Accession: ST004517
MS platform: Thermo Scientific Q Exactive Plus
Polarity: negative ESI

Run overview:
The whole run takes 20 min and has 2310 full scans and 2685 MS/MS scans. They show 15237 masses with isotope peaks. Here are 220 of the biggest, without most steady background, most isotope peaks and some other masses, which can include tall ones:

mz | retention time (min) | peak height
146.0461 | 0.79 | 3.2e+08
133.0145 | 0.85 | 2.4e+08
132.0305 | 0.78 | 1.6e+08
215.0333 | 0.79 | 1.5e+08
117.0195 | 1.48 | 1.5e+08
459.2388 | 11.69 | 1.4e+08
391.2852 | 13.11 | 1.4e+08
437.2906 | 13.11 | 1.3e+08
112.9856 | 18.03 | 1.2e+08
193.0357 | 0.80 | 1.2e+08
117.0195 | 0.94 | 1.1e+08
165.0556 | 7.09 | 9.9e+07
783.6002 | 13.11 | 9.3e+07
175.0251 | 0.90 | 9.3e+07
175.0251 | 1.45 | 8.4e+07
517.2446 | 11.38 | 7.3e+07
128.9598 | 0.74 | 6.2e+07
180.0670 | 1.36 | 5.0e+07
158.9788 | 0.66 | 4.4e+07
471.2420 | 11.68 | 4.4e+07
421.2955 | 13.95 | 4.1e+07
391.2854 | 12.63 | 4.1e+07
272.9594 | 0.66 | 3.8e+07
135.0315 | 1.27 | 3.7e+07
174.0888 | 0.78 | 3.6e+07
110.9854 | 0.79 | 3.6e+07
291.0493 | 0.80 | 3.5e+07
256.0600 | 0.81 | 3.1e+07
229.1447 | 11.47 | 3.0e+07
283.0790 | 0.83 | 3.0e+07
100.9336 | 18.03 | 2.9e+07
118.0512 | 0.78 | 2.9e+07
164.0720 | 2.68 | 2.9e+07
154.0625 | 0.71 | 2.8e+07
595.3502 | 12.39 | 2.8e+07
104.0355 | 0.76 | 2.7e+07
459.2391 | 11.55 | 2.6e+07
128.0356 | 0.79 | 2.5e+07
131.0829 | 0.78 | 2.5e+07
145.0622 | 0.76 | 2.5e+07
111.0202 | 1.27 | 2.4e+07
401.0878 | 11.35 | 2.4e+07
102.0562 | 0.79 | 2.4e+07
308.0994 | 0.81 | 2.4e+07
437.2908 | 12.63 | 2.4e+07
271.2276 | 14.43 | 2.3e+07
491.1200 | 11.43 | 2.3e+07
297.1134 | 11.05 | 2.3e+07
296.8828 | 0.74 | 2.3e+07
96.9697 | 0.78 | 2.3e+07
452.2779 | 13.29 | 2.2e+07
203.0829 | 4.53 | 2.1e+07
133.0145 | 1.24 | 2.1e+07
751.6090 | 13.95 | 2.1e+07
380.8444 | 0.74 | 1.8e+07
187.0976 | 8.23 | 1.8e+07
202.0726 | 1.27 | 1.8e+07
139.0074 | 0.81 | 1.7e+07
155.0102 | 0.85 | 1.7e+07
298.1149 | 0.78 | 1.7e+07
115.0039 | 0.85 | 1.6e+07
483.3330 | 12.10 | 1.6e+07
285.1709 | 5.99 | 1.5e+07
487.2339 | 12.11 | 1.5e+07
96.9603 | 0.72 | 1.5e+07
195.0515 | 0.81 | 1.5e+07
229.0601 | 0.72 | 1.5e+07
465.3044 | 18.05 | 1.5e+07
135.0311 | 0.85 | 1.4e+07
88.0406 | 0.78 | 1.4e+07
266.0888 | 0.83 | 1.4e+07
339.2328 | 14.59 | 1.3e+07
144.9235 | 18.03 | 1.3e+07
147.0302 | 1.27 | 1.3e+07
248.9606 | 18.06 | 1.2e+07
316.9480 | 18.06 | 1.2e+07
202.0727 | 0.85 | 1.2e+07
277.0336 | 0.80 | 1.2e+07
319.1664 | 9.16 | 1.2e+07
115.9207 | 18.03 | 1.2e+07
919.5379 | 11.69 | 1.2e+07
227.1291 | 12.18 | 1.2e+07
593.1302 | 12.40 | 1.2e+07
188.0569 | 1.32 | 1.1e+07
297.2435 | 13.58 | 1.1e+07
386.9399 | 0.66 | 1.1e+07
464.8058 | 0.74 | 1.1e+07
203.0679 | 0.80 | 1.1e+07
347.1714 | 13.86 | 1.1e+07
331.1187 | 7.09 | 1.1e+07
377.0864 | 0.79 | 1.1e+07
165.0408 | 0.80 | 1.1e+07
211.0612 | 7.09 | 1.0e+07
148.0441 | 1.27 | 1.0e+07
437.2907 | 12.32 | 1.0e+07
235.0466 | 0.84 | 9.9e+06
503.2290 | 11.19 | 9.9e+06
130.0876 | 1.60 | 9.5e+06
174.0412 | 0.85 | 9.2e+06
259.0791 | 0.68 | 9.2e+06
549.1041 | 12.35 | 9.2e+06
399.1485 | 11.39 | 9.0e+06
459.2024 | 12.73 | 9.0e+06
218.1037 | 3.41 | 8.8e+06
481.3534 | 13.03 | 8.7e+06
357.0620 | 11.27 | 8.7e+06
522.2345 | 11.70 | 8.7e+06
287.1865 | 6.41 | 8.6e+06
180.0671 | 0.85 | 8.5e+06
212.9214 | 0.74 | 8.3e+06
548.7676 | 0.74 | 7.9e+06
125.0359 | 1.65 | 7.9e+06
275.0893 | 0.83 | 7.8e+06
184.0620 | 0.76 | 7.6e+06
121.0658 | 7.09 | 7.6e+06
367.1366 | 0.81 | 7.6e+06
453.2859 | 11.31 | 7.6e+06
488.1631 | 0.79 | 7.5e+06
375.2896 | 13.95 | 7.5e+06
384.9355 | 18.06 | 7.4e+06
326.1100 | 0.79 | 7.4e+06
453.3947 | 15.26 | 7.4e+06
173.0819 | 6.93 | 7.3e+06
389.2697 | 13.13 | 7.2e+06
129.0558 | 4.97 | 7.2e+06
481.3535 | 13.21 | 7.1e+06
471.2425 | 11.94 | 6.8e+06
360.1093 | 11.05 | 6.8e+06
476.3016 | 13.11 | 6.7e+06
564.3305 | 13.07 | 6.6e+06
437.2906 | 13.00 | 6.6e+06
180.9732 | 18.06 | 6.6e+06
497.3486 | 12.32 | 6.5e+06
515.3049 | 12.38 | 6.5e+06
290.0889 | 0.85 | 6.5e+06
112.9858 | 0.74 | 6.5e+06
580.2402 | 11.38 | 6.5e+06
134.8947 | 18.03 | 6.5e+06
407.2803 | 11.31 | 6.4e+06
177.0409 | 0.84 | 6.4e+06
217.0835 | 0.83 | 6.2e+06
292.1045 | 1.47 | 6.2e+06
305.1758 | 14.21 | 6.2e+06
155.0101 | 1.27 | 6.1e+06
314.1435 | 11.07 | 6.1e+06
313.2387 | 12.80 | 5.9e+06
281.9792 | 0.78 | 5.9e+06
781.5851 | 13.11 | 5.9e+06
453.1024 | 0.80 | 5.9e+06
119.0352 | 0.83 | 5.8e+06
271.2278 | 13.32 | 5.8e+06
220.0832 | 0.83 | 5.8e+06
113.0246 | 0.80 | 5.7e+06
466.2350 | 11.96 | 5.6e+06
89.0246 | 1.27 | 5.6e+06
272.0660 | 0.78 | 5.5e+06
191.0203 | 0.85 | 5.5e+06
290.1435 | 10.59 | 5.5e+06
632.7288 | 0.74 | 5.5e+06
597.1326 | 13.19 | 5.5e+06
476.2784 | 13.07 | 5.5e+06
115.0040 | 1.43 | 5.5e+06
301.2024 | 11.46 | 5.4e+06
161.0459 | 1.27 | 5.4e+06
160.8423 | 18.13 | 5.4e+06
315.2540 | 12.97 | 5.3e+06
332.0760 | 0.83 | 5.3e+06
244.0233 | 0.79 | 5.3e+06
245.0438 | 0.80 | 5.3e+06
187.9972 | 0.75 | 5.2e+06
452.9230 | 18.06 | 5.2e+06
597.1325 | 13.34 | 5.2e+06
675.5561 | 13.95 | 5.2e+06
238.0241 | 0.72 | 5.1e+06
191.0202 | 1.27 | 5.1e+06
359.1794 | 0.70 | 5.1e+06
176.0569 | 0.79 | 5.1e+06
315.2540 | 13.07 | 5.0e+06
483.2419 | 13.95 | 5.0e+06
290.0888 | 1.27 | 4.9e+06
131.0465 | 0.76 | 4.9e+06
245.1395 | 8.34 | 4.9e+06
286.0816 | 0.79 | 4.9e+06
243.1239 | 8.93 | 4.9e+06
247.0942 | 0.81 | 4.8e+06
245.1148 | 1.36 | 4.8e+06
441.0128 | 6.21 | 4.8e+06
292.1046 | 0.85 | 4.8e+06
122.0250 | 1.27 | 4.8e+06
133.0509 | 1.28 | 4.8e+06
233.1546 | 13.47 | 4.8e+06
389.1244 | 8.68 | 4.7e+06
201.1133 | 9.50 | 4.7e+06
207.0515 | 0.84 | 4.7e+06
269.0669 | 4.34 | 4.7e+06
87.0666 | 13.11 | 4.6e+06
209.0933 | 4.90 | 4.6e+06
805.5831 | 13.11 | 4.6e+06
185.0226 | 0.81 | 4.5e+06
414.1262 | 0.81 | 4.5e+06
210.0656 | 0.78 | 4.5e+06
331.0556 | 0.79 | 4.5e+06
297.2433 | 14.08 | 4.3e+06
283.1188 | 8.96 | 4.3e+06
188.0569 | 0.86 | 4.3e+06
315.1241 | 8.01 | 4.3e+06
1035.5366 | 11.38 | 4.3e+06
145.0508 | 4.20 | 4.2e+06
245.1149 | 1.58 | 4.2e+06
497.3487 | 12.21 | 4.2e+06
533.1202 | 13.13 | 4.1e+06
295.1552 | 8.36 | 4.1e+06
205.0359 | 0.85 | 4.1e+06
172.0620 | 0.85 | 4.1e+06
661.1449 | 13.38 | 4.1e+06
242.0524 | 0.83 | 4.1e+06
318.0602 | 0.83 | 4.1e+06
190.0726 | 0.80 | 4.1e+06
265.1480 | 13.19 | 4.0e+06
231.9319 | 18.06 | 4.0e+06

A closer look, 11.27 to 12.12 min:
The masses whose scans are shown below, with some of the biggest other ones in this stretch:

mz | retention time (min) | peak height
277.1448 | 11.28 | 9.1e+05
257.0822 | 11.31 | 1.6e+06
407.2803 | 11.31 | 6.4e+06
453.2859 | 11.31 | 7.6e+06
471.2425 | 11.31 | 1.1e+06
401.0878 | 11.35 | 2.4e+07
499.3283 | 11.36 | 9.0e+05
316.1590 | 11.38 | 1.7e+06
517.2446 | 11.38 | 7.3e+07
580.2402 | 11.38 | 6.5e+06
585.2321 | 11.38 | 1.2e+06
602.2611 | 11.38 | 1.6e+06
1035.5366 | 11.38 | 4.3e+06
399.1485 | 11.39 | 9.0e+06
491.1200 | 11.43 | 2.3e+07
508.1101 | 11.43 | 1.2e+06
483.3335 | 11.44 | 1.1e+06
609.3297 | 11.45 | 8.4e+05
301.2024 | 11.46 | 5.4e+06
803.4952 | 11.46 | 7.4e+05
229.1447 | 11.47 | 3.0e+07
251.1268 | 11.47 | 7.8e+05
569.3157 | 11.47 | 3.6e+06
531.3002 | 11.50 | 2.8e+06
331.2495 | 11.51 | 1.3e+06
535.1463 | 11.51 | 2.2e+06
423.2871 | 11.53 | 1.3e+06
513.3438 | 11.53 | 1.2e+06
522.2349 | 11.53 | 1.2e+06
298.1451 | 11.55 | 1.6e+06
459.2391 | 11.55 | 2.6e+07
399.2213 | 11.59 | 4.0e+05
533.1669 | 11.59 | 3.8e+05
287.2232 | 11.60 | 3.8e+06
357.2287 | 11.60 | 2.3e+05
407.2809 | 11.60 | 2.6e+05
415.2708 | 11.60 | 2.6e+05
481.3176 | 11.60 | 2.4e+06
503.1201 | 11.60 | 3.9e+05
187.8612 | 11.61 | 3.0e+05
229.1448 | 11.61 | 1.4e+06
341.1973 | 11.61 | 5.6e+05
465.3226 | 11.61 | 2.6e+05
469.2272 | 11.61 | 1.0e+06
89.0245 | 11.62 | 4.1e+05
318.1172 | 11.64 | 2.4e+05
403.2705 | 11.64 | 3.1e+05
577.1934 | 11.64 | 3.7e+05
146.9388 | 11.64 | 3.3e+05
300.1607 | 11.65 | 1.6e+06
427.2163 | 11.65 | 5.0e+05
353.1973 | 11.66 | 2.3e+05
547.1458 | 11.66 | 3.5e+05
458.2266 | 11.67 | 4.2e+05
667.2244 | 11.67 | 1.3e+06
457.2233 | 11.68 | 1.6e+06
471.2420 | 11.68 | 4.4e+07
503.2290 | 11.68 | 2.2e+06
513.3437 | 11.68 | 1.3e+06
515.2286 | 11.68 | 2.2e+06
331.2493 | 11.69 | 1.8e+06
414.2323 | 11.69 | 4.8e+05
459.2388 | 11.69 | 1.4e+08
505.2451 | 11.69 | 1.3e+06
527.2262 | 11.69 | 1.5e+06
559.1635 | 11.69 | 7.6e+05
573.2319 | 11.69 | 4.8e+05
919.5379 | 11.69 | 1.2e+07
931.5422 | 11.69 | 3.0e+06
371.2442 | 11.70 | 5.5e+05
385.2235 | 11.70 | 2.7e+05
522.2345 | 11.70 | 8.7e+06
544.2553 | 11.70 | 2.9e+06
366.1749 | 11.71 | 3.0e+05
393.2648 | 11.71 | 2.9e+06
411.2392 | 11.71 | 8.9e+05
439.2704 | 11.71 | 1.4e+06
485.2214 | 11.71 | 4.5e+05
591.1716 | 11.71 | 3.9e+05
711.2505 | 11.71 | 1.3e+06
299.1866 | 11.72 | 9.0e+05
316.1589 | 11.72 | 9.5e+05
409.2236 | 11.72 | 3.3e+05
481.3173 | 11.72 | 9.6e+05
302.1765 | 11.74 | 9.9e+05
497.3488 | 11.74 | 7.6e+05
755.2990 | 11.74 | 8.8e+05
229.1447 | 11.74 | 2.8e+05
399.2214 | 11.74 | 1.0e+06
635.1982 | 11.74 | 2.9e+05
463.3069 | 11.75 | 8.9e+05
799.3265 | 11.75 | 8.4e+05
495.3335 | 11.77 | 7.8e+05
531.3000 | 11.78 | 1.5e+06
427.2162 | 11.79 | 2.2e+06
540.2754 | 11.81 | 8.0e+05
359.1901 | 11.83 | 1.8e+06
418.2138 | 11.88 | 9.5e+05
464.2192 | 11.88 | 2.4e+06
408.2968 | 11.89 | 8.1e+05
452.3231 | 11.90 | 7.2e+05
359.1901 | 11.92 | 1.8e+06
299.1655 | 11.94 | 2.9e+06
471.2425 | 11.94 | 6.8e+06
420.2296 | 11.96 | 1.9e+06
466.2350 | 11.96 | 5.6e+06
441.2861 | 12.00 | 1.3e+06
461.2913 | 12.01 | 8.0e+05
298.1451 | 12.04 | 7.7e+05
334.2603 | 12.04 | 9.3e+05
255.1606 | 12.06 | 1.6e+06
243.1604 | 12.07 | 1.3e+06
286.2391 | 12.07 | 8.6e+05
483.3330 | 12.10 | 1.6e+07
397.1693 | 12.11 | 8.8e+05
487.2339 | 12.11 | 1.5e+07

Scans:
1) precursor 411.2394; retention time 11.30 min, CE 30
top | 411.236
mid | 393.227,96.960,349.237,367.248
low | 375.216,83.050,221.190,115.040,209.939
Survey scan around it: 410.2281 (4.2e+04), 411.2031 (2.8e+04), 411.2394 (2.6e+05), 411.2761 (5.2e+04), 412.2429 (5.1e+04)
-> The ion is C22H35O7-. (p = 0.92). Likely class: Fatty Acyls.
Annotated peaks: 83.050: C5H7O-; 115.040: C5H7O3-; 349.237: C21H33O4- (CH2O3 lost); 367.248: C21H35O5- (CO2 lost); 375.216: C22H31O5- (2 H2O lost); 393.227: C22H33O6- (H2O lost); 411.236: C22H35O7- (precursor)

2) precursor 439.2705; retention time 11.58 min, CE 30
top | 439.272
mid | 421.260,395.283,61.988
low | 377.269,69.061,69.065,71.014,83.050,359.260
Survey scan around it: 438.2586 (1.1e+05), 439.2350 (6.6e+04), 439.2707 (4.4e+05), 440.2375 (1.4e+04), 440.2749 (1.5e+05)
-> Ion formula probably C24H39O7-. (p = 0.90).
Annotated peaks: 71.014: C3H3O2-; 83.050: C5H7O-; 359.260: C23H35O3- (CH4O4 lost); 377.269: C23H37O4- (CH2O3 lost); 421.260: C24H37O6- (H2O lost); 439.272: C24H39O7- (precursor)

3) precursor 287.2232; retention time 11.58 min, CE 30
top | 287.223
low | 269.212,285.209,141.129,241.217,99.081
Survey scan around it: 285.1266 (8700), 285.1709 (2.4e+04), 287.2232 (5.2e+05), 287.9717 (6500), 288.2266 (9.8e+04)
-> The ion is C16H31O4-. (p = 1.00). Likely class: Fatty Acyls.
Annotated peaks: 99.081: C6H11O- (C10H20O3 lost); 141.129: C9H17O- (C7H14O3 lost); 241.217: C15H29O2- (CH2O2 lost); 269.212: C16H29O3- (H2O lost); 287.223: C16H31O4- (precursor)

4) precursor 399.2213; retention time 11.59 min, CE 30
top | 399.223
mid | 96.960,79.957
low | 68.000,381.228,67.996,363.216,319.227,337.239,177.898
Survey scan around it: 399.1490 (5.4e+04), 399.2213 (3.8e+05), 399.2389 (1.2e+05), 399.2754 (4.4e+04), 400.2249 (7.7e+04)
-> Ion C21H35O5S-, likely [M-H]- of C21H36O5S; structure open. (p = 0.75).
Ranked candidates for C21H36O5S [M-H]-: CC(O)C1CCC2C3CCC4CC(OS(=O)(=O)O)CCC4(C)C3CCC12C, p=0.12; CC12CCCCC1CCC1C2CCC2(C)C(CC(O)OS(=O)(=O)O)CCC12, p=0.08; CC(OS(=O)(=O)O)C1CCC2C3CCC4CC(O)CCC4(C)C3CCC12C, p=0.04; none of these, p=0.76
Annotated peaks: 96.960: HO4S-; 319.227: C20H31O3- (CH4O2S lost); 337.239: C20H33O4- (CH2OS lost); 363.216: C21H31O5-; 399.223: C21H35O5S- (precursor)

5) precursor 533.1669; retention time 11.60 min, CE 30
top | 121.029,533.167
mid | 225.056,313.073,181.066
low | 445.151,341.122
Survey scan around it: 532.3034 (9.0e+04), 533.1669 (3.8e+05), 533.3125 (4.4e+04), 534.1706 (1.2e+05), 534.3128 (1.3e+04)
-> The ion is C26H29O12-. (p = 1.00).
Annotated peaks: 121.029: C7H5O2-; 181.066: C13H9O-; 225.056: C14H9O3-; 313.073: C17H13O6-; 445.151: C23H25O9- (C3H4O3 lost); 533.167: C26H29O12- (precursor)

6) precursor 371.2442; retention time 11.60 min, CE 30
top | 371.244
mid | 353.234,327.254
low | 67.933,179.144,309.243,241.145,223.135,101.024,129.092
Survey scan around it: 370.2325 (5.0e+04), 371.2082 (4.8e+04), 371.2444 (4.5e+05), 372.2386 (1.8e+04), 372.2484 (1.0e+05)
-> The ion is C20H35O6-. (p = 0.98).
Annotated peaks: 101.024: C4H5O3-; 129.092: C7H13O2-; 179.144: C12H19O- (C8H16O5 lost); 223.135: C13H19O3- (C7H16O3 lost); 241.145: C13H21O4- (C7H14O2 lost); 309.243: C19H33O3- (CH2O3 lost); 327.254: C19H35O4- (CO2 lost); 353.234: C20H33O5- (H2O lost); 371.244: C20H35O6- (precursor)

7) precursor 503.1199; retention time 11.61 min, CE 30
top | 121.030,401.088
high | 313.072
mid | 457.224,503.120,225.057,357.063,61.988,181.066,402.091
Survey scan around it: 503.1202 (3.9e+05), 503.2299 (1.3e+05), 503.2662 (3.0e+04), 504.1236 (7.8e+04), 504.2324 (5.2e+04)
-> The ion is C24H23O12-. (p = 0.97).
Annotated peaks: 121.030: C7H5O2-; 181.066: C13H9O-; 225.057: C14H9O3-; 313.072: C17H13O6- (C7H10O6 lost); 401.088: C20H17O9- (C4H6O3 lost); 503.120: C24H23O12- (precursor)

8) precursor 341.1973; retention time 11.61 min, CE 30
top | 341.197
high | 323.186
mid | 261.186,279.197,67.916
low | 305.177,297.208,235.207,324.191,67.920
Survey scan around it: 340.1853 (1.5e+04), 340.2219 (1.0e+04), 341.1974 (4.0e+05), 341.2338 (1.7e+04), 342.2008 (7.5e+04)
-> Ion C18H29O6-, likely [M-H]- of C18H30O6; structure open. (p = 0.95).
Ranked candidates for C18H30O6 [M-H]-: O=C(O)CCCCCC1OC1CCC1OC1CCCCCC(=O)O, p=0.04; 4-[3,5-bis(3-carboxypropyl)cyclohexyl]butanoic acid, O=C(O)CCCC1CC(CCCC(=O)O)CC(CCCC(=O)O)C1, p=0.04; none of these, p=0.92
Annotated peaks: 235.207: C16H27O- (C2H2O5 lost); 261.186: C17H25O2- (CH4O4 lost); 279.197: C17H27O3- (CH2O3 lost); 297.208: C17H29O4- (CO2 lost); 305.177: C18H25O4- (2 H2O lost); 323.186: C18H27O5- (H2O lost); 341.197: C18H29O6- (precursor)

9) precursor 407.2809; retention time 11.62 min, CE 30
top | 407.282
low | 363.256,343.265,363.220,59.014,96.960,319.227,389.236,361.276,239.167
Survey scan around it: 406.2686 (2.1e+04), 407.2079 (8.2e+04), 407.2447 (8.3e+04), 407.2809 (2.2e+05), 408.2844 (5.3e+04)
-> Ion formula probably C24H39O5-.

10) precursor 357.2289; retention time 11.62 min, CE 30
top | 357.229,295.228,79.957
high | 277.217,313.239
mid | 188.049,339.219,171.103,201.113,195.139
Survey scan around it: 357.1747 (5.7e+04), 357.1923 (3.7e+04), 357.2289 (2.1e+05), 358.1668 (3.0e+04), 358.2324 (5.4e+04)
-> Ion C19H33O6-, likely [M-H]- of C19H34O6; structure open. (p = 0.94).
Annotated peaks: 171.103: C9H15O3- (C10H18O3 lost); 195.139: C12H19O2- (C7H14O4 lost); 201.113: C10H17O4- (C9H16O2 lost); 277.217: C18H29O2- (CH4O4 lost); 295.228: C18H31O3- (CH2O3 lost); 313.239: C18H33O4- (CO2 lost); 339.219: C19H31O5- (H2O lost); 357.229: C19H33O6- (precursor)

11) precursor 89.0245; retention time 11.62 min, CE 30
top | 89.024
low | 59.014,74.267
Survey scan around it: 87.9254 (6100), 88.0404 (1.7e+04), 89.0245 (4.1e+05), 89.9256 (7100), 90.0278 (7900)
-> Ion C3H5O3-, likely [M-H]- of C3H6O3; structure open. A better scan would help confirm this. (p = 0.90).
Ranked candidates for C3H6O3 [M-H]-: Dihydroxyacetone, O=C(CO)CO, p=0.32; Lactic acid, CC(O)C(=O)O, p=0.09; 1,1-dihydroxypropan-2-one, CC(=O)C(O)O, p=0.06; none of these, p=0.53
Annotated peaks: 59.014: C2H3O2- (CH2O lost); 89.024: C3H5O3- (precursor)

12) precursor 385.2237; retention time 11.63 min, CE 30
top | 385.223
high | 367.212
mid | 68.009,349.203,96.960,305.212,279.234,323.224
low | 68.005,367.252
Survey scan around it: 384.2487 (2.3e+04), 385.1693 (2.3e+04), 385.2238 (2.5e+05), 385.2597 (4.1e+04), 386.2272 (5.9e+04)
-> The ion is C20H33O7-. (p = 0.91).
Annotated peaks: 279.234: C18H31O2- (C2H2O5 lost); 305.212: C19H29O3- (CH4O4 lost); 323.224: C19H31O4- (CH2O3 lost); 349.203: C20H29O5- (2 H2O lost); 367.212: C20H31O6- (H2O lost); 385.223: C20H33O7- (precursor)

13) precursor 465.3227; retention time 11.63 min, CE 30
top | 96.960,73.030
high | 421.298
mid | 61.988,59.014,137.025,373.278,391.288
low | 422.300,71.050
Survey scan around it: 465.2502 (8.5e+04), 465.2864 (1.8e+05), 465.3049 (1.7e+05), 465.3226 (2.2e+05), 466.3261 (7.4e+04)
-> Not annotated. The spectrum may be mixed.

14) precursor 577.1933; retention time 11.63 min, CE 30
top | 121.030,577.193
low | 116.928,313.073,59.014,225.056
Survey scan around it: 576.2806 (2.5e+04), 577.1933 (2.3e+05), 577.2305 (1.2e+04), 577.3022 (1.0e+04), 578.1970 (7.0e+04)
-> Ion formula probably C28H33O13-. (p = 0.67).
Annotated peaks: 121.030: C7H5O2-; 577.193: C28H33O13- (precursor)

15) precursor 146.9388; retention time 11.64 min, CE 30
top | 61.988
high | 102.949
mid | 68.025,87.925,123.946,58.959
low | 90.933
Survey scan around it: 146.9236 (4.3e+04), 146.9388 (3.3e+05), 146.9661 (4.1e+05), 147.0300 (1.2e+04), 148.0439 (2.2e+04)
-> Likely inorganic or metal-containing ion. (p = 0.80) The spectrum may be mixed.

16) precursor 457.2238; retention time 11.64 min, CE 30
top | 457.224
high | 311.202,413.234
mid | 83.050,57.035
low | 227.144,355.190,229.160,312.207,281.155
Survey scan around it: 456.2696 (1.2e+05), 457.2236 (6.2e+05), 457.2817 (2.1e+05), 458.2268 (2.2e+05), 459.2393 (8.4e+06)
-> The ion is C26H33O7-. (p = 1.00).
Annotated peaks: 57.035: C3H5O-; 83.050: C5H7O-; 227.144: C16H19O-; 229.160: C16H21O-; 281.155: C19H21O2- (C7H12O5 lost); 311.202: C21H27O2- (C5H6O5 lost); 355.190: C22H27O4- (C4H6O3 lost); 413.234: C25H33O5- (CO2 lost); 457.224: C26H33O7- (precursor)

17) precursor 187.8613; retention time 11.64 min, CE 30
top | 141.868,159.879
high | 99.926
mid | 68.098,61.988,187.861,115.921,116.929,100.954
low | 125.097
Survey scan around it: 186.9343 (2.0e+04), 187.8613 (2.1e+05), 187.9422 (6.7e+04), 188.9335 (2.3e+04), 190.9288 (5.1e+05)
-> Likely inorganic or metal-containing ion. (p = 0.80)

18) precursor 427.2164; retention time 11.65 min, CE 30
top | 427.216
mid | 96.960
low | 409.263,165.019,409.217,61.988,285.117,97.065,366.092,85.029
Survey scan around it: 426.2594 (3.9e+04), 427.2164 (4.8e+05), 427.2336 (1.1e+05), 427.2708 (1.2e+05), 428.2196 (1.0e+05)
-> Ion C22H35O6S-, likely [M-H]- of C22H36O6S; structure open. (p = 0.86).
Annotated peaks: 85.029: C4H5O2-; 96.960: HO4S-; 97.065: C6H9O-; 165.019: C8H5O4-; 285.117: C14H21O4S- (C8H14O2 lost); 427.216: C22H35O6S- (precursor)

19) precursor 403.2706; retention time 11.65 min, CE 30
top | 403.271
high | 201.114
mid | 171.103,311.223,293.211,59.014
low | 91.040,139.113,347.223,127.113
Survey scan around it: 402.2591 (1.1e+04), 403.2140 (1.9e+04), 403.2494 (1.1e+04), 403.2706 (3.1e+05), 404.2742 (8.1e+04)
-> The ion is C21H39O7-. (p = 0.99). Likely class: Fatty Acyls.
Annotated peaks: 59.014: C2H3O2-; 91.040: C3H7O3-; 127.113: C8H15O-; 139.113: C9H15O-; 171.103: C9H15O3-; 201.114: C10H17O4-; 293.211: C18H29O3-; 311.223: C18H31O4- (C3H8O3 lost); 403.271: C21H39O7- (precursor)

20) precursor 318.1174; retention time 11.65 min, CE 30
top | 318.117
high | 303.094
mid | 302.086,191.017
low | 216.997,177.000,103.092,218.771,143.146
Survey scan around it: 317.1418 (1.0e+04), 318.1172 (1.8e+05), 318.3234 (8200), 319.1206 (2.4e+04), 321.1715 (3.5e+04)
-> Formula candidates: C17H20NO3S- 0.68. If right, neutral C17H21NO3S, [M-H]-. If C17H20NO3S-: assigned ions: 302.086 C16H16NO3S-, 191.017 C10H7O2S-.

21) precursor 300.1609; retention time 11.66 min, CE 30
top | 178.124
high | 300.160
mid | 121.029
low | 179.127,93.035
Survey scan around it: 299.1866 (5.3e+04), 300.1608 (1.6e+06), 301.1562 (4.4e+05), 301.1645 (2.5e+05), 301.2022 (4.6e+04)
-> Ion C18H22NO3-, likely [M-H]- of C18H23NO3; structure open. (p = 0.98).
Ranked candidates for C18H23NO3 [M-H]-: N-[(3,4-dihydroxyphenyl)methyl]adamantane-1-carboxamide, O=C(NCc1ccc(O)c(O)c1)C12CC3CC(CC(C3)C1)C2, p=0.16; O=C(CCc1ccc(O)c(O)c1)NC12CC3CC(CC1C3)C2, p=0.12; none of these, p=0.72
Annotated peaks: 121.029: C7H5O2- (C11H17NO lost); 178.124: C11H16NO- (C7H6O2 lost); 300.160: C18H22NO3- (precursor)

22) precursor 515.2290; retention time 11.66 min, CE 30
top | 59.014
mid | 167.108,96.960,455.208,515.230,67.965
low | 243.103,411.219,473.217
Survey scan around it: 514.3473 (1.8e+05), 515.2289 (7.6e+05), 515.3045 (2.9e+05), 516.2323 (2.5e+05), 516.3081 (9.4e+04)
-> The ion is C28H35O9-. (p = 0.96).
Annotated peaks: 59.014: C2H3O2-; 167.108: C10H15O2-; 243.103: C15H15O3-; 411.219: C25H31O5- (C3H4O4 lost); 455.208: C26H31O7- (C2H4O2 lost); 515.230: C28H35O9- (precursor)

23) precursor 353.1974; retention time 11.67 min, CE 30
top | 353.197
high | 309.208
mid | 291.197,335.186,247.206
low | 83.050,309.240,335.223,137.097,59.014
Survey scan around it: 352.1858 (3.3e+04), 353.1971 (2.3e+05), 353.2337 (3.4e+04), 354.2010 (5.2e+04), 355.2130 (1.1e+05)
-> Ion formula probably C19H29O6-. (p = 0.89).
Annotated peaks: 59.014: C2H3O2-; 83.050: C5H7O-; 137.097: C9H13O-; 247.206: C17H27O- (C2H2O5 lost); 291.197: C18H27O3- (CH2O3 lost); 309.208: C18H29O4- (CO2 lost); 335.186: C19H27O5- (H2O lost); 353.197: C19H29O6- (precursor)

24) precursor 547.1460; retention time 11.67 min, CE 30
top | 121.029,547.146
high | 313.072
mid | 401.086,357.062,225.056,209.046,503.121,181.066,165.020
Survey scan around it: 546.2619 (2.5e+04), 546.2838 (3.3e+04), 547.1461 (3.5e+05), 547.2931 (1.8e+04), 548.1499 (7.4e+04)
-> Ion C26H27O13-, likely [M-H]- of C26H28O13; structure open. (p = 0.86).
Annotated peaks: 121.029: C7H5O2-; 165.020: C8H5O4-; 181.066: C13H9O-; 209.046: C10H9O5-; 225.056: C14H9O3-; 313.072: C17H13O6-; 357.062: C18H13O8- (C8H14O5 lost); 503.121: C24H23O12- (C2H4O lost); 547.146: C26H27O13- (precursor)

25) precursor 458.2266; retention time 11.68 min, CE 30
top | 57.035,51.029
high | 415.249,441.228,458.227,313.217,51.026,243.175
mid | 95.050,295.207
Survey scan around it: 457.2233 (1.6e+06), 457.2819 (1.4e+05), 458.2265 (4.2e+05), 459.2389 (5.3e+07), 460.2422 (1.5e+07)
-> Ion C26H33O7-, likely [M-H]- of C26H34O7; structure open. What was isolated is the M+1 isotope of that ion. (p = 0.89)

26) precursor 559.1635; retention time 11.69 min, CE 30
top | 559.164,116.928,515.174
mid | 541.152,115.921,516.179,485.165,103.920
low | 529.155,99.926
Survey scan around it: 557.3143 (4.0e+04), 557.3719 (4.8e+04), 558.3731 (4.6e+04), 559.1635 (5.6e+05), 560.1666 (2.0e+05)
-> Losses from the precursor: H2O to 541.152, CO2 to 515.174.

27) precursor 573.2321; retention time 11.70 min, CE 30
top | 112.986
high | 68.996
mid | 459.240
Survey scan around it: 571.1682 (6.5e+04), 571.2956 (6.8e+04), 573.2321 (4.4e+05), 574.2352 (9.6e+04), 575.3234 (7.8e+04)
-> Ion formula probably C28H36F3O9-. This ion alone may not settle the call. (p = 0.87).
Annotated peaks: 68.996: CF3-; 112.986: C2F3O2-

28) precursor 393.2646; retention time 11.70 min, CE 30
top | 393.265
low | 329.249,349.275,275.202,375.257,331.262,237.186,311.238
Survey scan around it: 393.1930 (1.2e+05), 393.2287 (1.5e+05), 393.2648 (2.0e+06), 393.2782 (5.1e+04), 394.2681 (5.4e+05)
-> Likely Norcholic acid, CC(CC(=O)O)C1CCC2C3C(O)CC4CC(O)CCC4(C)C3CC(O)C12C or a close isomer (C23H38O5, [M-H]-). (p = 0.78). Likely class: Steroids and steroid derivatives.
Ranked candidates for C23H38O5 [M-H]-: Norcholic acid, CC(CC(=O)O)C1CCC2C3C(O)CC4CC(O)CCC4(C)C3CC(O)C12C, p=0.14; CC(CCC(=O)O)C1CCC2C3C(O)CC4CC(O)CCC4C3CC(O)C12C, p=0.08; CC(CCC(=O)O)C1CCC2C1C(O)CC1C2C(O)CC2CC(O)CCC21C, p=0.08; Noravicholic acid, CC(CC(=O)O)C1C(O)CC2C3C(O)CC4CC(O)CCC4(C)C3CCC21C, p=0.07; CC12CCC(O)CC1CC(O)C1C2CC(O)C2(C)C(CCCC(=O)O)CCC12, p=0.05; none of these, p=0.58
Annotated peaks: 237.186: C15H25O2- (C8H12O3 lost); 275.202: C18H27O2- (C5H10O3 lost); 311.238: C22H31O-; 329.249: C22H33O2- (CH2O2 + H2O lost); 349.275: C22H37O3- (CO2 lost); 393.265: C23H37O5- (precursor)

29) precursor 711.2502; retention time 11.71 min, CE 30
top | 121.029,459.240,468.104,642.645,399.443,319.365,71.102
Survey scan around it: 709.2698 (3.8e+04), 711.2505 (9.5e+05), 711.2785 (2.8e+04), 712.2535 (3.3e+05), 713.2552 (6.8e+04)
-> Ion formula probably C33H43O17-. A better scan would help confirm this. Some main peaks are unassigned, so the spectrum may be mixed.

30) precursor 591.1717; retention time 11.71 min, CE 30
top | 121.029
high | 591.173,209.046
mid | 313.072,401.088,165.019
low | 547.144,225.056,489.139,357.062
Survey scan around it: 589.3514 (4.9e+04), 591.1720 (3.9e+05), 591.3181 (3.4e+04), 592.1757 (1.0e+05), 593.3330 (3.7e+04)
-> Ion C28H31O14-, likely [M-H]- of C28H32O14; structure open. (p = 0.91).
Annotated peaks: 121.029: C7H5O2-; 165.019: C8H5O4-; 209.046: C10H9O5-; 225.056: C14H9O3-; 313.072: C17H13O6-; 401.088: C20H17O9- (C8H14O5 lost); 489.139: C24H25O11- (C4H6O3 lost); 547.144: C26H27O13- (C2H4O lost); 591.173: C28H31O14- (precursor)

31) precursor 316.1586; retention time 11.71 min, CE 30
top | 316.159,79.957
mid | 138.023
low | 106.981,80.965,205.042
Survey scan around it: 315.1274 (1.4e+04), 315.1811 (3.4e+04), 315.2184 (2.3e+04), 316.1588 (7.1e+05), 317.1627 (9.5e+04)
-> Ion C15H26NO4S-, likely [M-H]- of C15H27NO4S; structure open. (p = 0.91).
Annotated peaks: 80.965: HO3S-; 106.981: C2H3O3S-; 138.023: C3H8NO3S- (C12H18O lost); 316.159: C15H26NO4S- (precursor)

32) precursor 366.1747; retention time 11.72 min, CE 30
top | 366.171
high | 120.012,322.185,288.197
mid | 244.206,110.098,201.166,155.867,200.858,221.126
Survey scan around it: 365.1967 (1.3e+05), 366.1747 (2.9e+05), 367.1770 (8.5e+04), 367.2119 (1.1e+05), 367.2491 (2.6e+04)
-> Formula candidates: C19H28NO4S- 0.85. If right, neutral C19H29NO4S, [M-H]-. If C19H28NO4S-: peaks explained: 322.185 C18H28NO2S-, 288.197 C18H26NO2-, 244.206 C17H26N-, 201.166 C15H21-, 120.012 C3H6NO2S-, 110.098 C7H12N-. Losses from the precursor: CO2 to 322.185.

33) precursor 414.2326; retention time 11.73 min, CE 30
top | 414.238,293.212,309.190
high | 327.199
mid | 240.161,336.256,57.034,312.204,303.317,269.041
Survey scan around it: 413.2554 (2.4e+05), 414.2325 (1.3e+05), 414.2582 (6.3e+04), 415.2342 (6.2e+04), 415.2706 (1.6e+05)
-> Formula candidates: C21H36NO5S- 0.84. If right, neutral C21H37NO5S, [M-H]-. If C21H36NO5S-: assigned product ions: 336.256 C20H34NO3-, 327.199 C18H31O3S-, 309.190 C18H29O2S-, 293.212 C18H29O3-, 240.161 C13H22NO3-, 57.034 C3H5O-.

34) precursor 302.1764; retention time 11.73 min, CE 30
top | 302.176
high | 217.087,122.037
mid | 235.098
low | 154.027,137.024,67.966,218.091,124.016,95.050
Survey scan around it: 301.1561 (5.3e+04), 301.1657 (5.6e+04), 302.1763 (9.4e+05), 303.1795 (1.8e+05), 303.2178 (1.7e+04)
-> Ion formula probably C18H24NO3-. (p = 0.73).
Annotated peaks: 95.050: C6H7O-; 122.037: C7H6O2-•; 137.024: C7H5O3- (C11H19N lost); 217.087: C13H13O3- (C5H11N lost); 302.176: C18H24NO3- (precursor)

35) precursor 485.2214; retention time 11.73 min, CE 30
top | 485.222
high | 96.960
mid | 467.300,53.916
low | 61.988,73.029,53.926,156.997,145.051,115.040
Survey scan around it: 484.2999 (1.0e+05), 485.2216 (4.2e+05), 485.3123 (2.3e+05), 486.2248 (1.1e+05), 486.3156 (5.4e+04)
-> Ion C24H37O8S-, likely [M-H]- of C24H38O8S; structure open. (p = 0.76). Likely class: Steroids and steroid derivatives. A better scan would help confirm this.
Ranked candidates for C24H38O8S [M-H]-: CC(CCC(=O)O)C1CCC2C3C(OS(=O)(=O)O)CC4CC(=O)CCC4(C)C3CC(O)C12C, p=0.16; CC(CCC(=O)O)C1CCC2C3C(O)CC4CC(OS(=O)(=O)O)CCC4(C)C3CC(=O)C12C (in silico), p=0.03; none of these, p=0.81
Annotated peaks: 73.029: C3H5O2-; 96.960: HO4S-; 115.040: C5H7O3-; 145.051: C6H9O4-; 485.222: C24H37O8S- (precursor)

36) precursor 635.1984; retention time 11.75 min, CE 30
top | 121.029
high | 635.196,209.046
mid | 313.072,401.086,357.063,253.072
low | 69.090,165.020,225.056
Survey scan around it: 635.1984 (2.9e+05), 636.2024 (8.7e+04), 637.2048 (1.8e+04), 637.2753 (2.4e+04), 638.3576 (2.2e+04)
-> Ion C30H35O15-, likely [M-H]- of C30H36O15; structure open. (p = 0.73).
Annotated peaks: 121.029: C7H5O2-; 165.020: C8H5O4-; 209.046: C10H9O5-; 225.056: C14H9O3-; 253.072: C12H13O6-; 313.072: C17H13O6-; 357.063: C18H13O8-; 401.086: C20H17O9-; 635.196: C30H35O15- (precursor)

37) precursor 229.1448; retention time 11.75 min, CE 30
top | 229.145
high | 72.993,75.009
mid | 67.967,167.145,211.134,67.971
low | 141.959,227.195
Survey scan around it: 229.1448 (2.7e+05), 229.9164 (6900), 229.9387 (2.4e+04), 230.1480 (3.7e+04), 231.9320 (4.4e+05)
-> The ion is C12H21O4-. (p = 1.00).
Annotated peaks: 72.993: C2HO3- (C10H20O lost); 75.009: C2H3O3- (C10H18O lost); 167.145: C11H19O- (CH2O3 lost); 211.134: C12H19O3- (H2O lost); 229.145: C12H21O4- (precursor)

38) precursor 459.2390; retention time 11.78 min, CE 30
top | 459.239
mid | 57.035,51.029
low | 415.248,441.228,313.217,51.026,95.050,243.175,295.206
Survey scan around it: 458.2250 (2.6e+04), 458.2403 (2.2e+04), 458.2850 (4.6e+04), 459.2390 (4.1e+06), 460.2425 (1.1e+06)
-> Ion C26H35O7-, likely [M-H]- of C26H36O7; structure open. (p = 0.96).
Annotated peaks: 57.035: C3H5O-; 95.050: C6H7O-; 243.175: C17H23O-; 295.206: C21H27O- (C5H8O6 lost); 313.217: C21H29O2- (C5H6O5 lost); 415.248: C25H35O5- (CO2 lost); 441.228: C26H33O6- (H2O lost); 459.239: C26H35O7- (precursor)

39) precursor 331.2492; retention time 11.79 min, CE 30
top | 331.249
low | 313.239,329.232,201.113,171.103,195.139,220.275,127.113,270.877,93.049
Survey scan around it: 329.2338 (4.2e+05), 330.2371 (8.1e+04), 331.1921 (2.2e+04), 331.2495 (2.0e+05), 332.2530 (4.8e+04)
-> Ion C18H35O5-, likely [M-H]- of C18H36O5; structure open. (p = 0.97). Likely class: Fatty Acyls.
Ranked candidates for C18H36O5 [M-H]-: 9,10,12-trihydroxyoctadecanoic acid, CCCCCCC(O)CC(O)C(O)CCCCCCCC(=O)O, p=0.42; Isophloionolic acid, O=C(O)CCCCCCCC(O)C(O)CCCCCCCCO, p=0.23; 9,10,13-trihydroxystearic acid, CCCCCC(O)CCC(O)C(O)CCCCCCCC(=O)O, p=0.07; 9,10,14-trihydroxyoctadecanoic acid, CCCCC(O)CCCC(O)C(O)CCCCCCCC(=O)O, p=0.06; none of these, p=0.22
Annotated peaks: 127.113: C8H15O-; 171.103: C9H15O3- (C9H20O2 lost); 201.113: C10H17O4- (C8H18O lost); 313.239: C18H33O4- (H2O lost); 331.249: C18H35O5- (precursor)

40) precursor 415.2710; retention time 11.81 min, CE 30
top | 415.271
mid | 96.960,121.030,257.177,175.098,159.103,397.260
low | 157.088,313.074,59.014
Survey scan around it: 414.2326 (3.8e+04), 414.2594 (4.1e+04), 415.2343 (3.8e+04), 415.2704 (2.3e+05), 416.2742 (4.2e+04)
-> Ion formula probably C22H39O7-. This ion alone may not settle the call. (p = 0.77).
Annotated peaks: 59.014: C2H3O2-; 121.030: C7H5O2-; 157.088: C8H13O3-; 159.103: C8H15O3-; 175.098: C8H15O4-; 257.177: C14H25O4- (C8H14O3 lost); 397.260: C22H37O6- (H2O lost); 415.271: C22H39O7- (precursor)

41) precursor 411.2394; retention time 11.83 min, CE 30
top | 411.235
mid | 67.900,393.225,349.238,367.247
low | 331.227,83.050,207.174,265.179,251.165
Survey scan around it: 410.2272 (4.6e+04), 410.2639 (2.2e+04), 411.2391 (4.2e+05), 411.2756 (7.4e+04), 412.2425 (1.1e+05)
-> Not annotated.

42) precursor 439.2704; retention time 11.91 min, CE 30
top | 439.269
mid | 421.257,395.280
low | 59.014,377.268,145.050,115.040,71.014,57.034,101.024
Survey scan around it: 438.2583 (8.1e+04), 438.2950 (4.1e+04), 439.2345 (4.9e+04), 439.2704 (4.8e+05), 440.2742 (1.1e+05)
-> This mass peaks at the same time as that of scan 28, and the two masses fit one molecule, C23H38O5, as [M-H]- there and [M+HCOO]- here. That would make the ion C24H39O7-.
Annotated peaks: 57.034: C3H5O-; 59.014: C2H3O2-; 71.014: C3H3O2-; 101.024: C4H5O3-; 115.040: C5H7O3-; 145.050: C6H9O4-; 377.268: C23H37O4- (CH2O3 lost); 395.280: C23H39O5- (CO2 lost); 439.269: C24H39O7- (precursor)

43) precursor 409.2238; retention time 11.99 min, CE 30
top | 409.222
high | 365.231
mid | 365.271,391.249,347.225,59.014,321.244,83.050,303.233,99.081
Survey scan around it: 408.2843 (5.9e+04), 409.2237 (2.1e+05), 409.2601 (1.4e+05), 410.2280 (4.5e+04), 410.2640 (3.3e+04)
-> Ion formula probably C22H33O7-.

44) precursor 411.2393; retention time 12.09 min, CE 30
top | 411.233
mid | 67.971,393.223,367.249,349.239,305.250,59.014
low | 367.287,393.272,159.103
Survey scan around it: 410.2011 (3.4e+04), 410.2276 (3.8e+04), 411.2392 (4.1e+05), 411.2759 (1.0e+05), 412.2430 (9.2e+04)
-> Losses from the precursor: CO2 to 367.249.

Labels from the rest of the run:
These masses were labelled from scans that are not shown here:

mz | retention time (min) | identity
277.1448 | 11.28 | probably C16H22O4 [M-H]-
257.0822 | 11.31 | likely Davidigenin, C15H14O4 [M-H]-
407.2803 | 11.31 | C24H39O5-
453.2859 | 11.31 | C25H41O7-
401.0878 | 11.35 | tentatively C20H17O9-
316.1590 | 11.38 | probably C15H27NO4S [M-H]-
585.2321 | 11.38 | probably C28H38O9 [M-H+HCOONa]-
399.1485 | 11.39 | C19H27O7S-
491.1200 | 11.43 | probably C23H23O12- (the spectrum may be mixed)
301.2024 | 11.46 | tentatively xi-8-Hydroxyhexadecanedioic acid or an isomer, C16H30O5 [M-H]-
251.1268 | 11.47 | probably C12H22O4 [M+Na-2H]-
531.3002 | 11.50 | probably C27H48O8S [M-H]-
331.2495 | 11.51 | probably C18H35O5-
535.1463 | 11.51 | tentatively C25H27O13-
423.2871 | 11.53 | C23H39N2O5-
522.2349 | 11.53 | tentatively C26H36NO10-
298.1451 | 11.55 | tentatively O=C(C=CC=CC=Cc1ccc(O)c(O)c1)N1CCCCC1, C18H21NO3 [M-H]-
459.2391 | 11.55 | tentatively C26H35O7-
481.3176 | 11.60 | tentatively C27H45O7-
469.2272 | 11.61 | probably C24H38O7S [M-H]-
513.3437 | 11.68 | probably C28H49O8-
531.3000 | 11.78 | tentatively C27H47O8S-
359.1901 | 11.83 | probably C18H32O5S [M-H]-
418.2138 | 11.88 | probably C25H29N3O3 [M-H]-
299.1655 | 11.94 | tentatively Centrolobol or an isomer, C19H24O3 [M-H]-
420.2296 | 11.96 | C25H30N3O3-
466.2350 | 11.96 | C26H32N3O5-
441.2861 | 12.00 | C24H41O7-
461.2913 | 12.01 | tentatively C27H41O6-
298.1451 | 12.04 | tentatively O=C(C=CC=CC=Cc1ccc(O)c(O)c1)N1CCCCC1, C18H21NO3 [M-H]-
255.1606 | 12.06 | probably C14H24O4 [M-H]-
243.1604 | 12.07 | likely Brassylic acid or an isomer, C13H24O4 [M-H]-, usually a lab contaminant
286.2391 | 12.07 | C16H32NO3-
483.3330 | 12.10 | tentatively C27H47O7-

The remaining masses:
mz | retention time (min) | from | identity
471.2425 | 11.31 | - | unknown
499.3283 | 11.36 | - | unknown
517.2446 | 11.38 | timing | probably [M-H]- of the molecule that gives 585.2321 (C28H38O9)
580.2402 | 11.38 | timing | probably [M+NO3]- of the molecule that gives 585.2321 (C28H38O9)
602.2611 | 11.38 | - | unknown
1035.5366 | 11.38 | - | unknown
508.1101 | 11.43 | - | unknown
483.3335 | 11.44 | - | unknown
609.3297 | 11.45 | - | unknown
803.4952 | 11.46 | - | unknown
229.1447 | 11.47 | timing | probably [M-H]- of the molecule that gives 251.1268 (C12H22O4)
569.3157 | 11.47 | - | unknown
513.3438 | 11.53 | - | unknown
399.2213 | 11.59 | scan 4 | probably C21H36O5S [M-H]-
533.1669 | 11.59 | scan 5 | C26H29O12-
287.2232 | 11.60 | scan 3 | C16H31O4-
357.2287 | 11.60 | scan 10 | probably C19H34O6 [M-H]-
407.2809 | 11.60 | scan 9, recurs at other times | tentatively C24H39O5- (perhaps background, or a peak's tail)
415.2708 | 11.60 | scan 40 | tentatively C22H39O7-
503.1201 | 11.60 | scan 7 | C24H23O12-
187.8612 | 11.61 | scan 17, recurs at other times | probably an inorganic or metal-containing ion (perhaps background, or a peak's tail)
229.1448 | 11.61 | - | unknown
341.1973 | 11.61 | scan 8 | probably C18H30O6 [M-H]-
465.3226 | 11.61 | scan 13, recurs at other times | unknown (perhaps background, or a peak's tail)
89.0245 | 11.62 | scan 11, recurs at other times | probably C3H6O3 [M-H]- (perhaps background, or a peak's tail)
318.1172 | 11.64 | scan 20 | unknown
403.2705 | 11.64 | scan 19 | C21H39O7-
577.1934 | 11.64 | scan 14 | tentatively C28H33O13-
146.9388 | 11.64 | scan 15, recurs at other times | probably an inorganic or metal-containing ion (perhaps background, or a peak's tail)
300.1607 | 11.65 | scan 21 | probably C18H23NO3 [M-H]-
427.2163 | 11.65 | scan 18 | probably C22H36O6S [M-H]-
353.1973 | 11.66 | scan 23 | tentatively C19H29O6-
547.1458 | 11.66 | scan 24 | probably C26H28O13 [M-H]-
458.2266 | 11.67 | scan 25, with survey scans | probably an isotope peak of 457.2233
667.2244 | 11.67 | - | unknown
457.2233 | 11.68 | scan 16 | C26H33O7-
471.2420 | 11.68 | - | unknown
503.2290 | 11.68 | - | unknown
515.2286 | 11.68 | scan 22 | C28H35O9-
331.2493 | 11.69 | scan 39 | probably C18H36O5 [M-H]-
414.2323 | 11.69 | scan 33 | unknown
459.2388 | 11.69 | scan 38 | probably C26H36O7 [M-H]-
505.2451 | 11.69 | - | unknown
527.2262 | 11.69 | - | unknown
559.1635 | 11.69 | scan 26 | unknown
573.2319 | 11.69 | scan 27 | tentatively C28H36F3O9-
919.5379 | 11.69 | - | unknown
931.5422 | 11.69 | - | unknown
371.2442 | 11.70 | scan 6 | C20H35O6-
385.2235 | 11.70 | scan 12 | C20H33O7-
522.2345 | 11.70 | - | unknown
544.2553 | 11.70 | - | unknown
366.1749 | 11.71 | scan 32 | unknown
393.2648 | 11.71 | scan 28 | likely Norcholic acid or an isomer, C23H38O5 [M-H]-
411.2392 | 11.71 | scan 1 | C22H35O7-
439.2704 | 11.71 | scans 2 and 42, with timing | probably [M+HCOO]- of the molecule that gives 393.2648 (likely Norcholic acid or an isomer)
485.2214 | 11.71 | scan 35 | probably C24H38O8S [M-H]-
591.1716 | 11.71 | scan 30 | probably C28H32O14 [M-H]-
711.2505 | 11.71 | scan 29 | tentatively C33H43O17- (the spectrum may be mixed)
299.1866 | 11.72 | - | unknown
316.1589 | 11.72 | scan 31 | probably C15H27NO4S [M-H]-
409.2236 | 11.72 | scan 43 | tentatively C22H33O7-
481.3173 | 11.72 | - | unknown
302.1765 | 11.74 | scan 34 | tentatively C18H24NO3-
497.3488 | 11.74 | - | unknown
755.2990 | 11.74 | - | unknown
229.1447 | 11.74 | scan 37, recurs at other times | C12H21O4- (perhaps background, or a peak's tail)
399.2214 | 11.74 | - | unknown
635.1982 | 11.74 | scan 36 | probably C30H36O15 [M-H]-
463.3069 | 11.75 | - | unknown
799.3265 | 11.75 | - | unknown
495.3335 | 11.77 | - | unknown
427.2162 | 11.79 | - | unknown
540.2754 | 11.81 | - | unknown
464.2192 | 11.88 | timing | probably [M+HCOO]- of the molecule that gives 418.2138 (C25H29N3O3)
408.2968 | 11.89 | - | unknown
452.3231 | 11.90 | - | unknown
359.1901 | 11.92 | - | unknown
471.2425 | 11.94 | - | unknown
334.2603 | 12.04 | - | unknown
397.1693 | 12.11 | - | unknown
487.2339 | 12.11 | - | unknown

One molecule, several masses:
- At 11.38 min, 3 masses probably come from one molecule, C28H38O9: 585.2321 [M-H+HCOONa]-, 517.2446 [M-H]- and 580.2402 [M+NO3]-.
- At 11.47 min, 2 masses probably come from one molecule, C12H22O4: 251.1268 [M+Na-2H]- and 229.1447 [M-H]-.
- At 11.71 min, 2 masses probably come from one molecule, likely Norcholic acid or an isomer (C23H38O5): 393.2648 [M-H]- and 439.2704 [M+HCOO]-.
- At 11.88 min, 2 masses probably come from one molecule, C25H29N3O3: 418.2138 [M-H]- and 464.2192 [M+HCOO]-.